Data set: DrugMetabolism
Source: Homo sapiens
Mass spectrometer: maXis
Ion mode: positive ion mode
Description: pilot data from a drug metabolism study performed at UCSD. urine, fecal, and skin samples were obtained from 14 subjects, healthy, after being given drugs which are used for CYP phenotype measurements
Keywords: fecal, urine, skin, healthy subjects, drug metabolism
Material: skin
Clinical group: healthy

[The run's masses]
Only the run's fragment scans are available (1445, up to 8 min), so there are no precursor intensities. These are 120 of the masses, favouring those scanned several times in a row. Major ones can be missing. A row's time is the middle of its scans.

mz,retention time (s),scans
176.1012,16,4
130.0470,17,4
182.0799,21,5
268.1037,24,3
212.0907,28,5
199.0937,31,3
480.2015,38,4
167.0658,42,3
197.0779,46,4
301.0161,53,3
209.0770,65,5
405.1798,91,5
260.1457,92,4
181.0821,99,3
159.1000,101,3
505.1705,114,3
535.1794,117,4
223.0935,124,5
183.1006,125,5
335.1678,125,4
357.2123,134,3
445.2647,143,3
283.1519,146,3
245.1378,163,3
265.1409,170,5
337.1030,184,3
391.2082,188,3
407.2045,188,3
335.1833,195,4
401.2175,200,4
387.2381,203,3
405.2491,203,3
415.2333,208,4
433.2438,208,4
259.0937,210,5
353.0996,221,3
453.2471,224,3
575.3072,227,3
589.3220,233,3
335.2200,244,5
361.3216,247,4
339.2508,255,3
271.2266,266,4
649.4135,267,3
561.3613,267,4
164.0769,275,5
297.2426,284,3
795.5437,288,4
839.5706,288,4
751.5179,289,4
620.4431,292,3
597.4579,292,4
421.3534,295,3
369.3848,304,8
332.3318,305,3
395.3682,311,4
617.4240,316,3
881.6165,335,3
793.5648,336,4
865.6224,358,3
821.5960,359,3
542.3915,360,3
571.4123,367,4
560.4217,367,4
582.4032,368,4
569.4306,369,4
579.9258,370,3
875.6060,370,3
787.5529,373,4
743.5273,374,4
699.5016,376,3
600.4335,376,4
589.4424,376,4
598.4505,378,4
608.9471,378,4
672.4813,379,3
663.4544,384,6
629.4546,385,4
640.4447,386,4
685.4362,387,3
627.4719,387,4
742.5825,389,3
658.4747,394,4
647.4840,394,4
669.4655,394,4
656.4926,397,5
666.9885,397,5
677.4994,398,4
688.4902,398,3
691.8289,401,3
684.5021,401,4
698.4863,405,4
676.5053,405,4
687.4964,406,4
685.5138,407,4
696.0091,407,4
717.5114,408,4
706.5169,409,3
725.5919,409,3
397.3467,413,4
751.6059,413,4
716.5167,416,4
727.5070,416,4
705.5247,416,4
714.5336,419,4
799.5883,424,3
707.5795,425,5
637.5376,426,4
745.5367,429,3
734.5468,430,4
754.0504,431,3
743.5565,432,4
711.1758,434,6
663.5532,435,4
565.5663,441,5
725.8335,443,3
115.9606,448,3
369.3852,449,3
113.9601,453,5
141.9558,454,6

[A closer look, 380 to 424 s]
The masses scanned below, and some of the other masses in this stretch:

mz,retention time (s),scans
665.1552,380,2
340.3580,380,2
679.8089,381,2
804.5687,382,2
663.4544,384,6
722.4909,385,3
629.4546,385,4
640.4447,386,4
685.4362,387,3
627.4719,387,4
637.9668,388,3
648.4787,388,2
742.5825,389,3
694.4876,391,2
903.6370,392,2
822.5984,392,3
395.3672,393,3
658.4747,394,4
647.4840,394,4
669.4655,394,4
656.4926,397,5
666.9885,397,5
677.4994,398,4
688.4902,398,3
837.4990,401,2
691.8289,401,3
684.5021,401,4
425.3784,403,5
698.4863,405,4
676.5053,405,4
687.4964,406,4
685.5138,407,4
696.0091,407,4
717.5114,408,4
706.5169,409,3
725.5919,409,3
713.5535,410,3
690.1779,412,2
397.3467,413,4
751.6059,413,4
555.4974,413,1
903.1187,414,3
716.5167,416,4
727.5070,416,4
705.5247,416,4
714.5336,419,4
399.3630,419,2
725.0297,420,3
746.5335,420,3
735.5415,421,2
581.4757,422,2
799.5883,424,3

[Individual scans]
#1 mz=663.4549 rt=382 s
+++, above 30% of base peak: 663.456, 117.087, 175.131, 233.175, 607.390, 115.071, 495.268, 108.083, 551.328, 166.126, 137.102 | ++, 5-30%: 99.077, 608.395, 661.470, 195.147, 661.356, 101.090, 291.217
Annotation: Precursor loses C4H8 to 607.390. Ion formula C42H64O4P+; adduct and structure open. This scan alone may not settle the call. Some main peaks are unassigned, so the spectrum may be mixed.

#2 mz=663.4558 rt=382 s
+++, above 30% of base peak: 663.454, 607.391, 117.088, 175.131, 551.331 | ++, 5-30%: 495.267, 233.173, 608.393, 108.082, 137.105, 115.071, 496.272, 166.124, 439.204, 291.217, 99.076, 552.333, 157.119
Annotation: Precursor loses C4H8 to 607.391. Ion formula C42H64O4P+; adduct and structure open. This scan alone may not settle the call.

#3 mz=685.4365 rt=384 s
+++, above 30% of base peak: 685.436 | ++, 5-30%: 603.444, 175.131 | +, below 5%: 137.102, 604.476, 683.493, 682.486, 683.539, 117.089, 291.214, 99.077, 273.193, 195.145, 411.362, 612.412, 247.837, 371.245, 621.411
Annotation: Ion formula C42H63NaO4P+; adduct and structure open. Another ion of the same compound would help confirm this.

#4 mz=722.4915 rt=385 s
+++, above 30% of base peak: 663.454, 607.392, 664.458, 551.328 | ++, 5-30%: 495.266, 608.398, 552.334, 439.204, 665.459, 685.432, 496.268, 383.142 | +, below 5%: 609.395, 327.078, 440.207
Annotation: Candidate ion formulas, none certain: C37H73NO10P+, score 0.08. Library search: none.

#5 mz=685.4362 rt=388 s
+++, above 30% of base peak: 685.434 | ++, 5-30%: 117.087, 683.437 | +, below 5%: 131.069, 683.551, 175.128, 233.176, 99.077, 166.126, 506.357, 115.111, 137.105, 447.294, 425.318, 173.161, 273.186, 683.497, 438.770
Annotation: Ion formula C42H63NaO4P+; adduct and structure open. Another ion of the same compound would help confirm this.

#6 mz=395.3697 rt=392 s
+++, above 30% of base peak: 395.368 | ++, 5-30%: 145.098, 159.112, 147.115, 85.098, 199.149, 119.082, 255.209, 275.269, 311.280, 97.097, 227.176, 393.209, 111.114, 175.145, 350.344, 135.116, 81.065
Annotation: Best ion formula, uncertain: C29H47+. This scan alone may not settle the call.

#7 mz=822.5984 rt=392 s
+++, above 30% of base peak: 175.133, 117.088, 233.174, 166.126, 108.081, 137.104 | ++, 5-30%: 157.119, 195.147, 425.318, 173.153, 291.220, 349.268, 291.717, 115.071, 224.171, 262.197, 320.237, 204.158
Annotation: Best ion formula, uncertain: C47H85NO8P+.

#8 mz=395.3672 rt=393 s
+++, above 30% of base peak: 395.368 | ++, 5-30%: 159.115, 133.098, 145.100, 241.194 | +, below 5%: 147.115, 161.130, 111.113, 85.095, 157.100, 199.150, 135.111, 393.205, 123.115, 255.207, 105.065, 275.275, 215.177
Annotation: Best ion formula, uncertain: C29H47+.

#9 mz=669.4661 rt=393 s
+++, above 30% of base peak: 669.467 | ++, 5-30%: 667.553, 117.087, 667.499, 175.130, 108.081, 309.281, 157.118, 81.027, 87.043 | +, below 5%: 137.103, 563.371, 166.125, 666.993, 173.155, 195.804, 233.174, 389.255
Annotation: Low-mass fragments fit 108.081 C7H10N+, 87.043 C4H7O2+. No confident formula. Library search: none.

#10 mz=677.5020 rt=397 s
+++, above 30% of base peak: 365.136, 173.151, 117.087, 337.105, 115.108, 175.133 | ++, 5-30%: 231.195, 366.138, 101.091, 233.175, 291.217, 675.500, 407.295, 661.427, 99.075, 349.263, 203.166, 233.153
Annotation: Best ion formula, uncertain: C37H70N2NaO7+. This scan alone may not settle the call.

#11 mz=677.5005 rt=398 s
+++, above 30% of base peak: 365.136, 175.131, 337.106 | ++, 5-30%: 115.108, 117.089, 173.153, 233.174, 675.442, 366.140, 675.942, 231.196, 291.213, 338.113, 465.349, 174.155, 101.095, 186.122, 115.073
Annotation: Best ion formula, uncertain: C37H70N2NaO7+. This scan alone may not settle the call.

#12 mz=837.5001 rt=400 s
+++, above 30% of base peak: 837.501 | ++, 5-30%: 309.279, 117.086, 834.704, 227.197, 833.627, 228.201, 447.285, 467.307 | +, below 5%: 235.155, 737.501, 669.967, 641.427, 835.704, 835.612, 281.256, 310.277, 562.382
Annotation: No confident formula. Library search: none.

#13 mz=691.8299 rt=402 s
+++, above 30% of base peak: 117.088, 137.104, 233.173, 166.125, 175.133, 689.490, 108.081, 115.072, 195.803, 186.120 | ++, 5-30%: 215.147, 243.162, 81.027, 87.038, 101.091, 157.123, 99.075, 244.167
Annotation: Low-mass fragments fit 157.123 C9H17O2+, 108.081 C7H10N+. No confident formula. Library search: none.

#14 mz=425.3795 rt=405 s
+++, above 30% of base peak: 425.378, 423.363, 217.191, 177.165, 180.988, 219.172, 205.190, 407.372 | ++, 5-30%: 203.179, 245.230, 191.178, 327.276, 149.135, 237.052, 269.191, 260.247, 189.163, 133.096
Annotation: Best ion formula, uncertain: C30H49O+.

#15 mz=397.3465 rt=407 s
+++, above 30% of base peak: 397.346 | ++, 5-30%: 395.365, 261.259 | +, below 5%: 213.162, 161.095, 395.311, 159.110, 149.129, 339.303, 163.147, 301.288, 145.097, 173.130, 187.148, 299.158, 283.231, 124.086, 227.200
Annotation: Best ion formula, uncertain: C28H45O+.

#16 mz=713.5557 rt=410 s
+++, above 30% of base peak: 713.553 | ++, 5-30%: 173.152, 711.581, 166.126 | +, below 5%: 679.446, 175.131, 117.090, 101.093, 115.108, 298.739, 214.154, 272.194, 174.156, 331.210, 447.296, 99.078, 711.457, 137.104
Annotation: No confident formula. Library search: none.

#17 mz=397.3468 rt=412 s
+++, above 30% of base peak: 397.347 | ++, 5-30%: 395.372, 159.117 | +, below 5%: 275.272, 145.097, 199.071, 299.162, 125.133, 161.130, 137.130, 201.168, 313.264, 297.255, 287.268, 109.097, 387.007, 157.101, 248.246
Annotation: Ion formula C28H45O+; adduct and structure open. This scan alone may not settle the call.

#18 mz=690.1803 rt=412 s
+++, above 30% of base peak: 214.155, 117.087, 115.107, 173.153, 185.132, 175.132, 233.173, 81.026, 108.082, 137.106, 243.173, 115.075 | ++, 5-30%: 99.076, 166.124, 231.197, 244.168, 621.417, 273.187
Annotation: Low-mass fragments fit 166.124 C10H16NO+, 108.082 C7H10N+. No confident formula. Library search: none.

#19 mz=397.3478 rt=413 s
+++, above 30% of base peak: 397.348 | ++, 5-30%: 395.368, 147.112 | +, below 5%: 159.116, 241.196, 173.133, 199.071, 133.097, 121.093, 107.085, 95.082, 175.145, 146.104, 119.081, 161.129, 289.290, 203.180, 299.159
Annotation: Ion formula C28H45O+; adduct and structure open. This scan alone may not settle the call.

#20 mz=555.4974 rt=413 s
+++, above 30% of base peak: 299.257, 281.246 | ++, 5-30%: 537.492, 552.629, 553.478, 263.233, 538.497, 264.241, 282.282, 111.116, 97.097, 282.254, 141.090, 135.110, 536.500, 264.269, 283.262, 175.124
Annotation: Best ion formula, uncertain: C34H67O5+. Estimated probability 0.59.

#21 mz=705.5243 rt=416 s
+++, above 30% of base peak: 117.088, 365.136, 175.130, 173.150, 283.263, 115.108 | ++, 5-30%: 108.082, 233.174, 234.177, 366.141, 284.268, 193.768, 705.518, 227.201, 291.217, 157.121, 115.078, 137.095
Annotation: No confident formula. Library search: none.

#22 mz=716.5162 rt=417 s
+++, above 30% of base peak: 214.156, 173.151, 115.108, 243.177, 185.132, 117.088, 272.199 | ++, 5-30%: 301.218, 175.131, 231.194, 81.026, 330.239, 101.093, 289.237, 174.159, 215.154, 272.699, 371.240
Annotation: Best ion formula, uncertain: C35H74NO13+. The call may need more than this one scan. Estimated probability 0.68.

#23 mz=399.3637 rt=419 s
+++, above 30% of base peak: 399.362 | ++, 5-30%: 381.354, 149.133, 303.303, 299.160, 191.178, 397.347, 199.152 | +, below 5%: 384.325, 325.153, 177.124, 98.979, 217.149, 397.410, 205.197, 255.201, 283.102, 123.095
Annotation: Precursor loses H2O to 381.354. Best ion formula, uncertain: C28H47O+. This scan alone may not settle the call.

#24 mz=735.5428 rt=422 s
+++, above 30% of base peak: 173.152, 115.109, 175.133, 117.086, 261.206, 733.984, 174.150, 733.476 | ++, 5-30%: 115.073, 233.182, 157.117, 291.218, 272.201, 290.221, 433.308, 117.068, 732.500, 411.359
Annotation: Low-mass fragments fit 174.150 C9H20NO2+. No confident formula. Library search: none.

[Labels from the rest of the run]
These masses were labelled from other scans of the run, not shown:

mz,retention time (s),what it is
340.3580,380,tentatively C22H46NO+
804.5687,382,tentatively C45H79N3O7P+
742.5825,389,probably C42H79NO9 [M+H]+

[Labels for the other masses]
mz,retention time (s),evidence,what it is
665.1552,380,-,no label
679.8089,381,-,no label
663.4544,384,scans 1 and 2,probably C42H64O4P+ (the spectrum may be mixed)
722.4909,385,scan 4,no label
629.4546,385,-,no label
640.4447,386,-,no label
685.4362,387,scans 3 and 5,probably C42H63NaO4P+
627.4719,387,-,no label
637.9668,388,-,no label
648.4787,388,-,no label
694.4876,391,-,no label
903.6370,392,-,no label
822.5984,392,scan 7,tentatively C47H85NO8P+
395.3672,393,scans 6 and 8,tentatively C29H47+
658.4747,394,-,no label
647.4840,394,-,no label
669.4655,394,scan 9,no label
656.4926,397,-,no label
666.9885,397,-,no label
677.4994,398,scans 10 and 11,tentatively C37H70N2NaO7+
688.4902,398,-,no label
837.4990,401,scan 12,no label
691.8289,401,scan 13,no label
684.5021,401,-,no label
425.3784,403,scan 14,tentatively C30H49O+
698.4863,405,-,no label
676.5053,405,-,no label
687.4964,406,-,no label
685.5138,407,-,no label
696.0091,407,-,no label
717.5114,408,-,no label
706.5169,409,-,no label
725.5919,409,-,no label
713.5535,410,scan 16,no label
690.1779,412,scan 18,no label
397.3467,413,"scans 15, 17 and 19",tentatively C28H45O+
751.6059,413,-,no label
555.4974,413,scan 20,tentatively C34H67O5+
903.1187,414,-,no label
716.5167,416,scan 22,tentatively C35H74NO13+
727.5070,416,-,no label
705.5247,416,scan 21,no label
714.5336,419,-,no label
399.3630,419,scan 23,tentatively C28H47O+
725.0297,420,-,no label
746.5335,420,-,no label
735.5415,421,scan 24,no label
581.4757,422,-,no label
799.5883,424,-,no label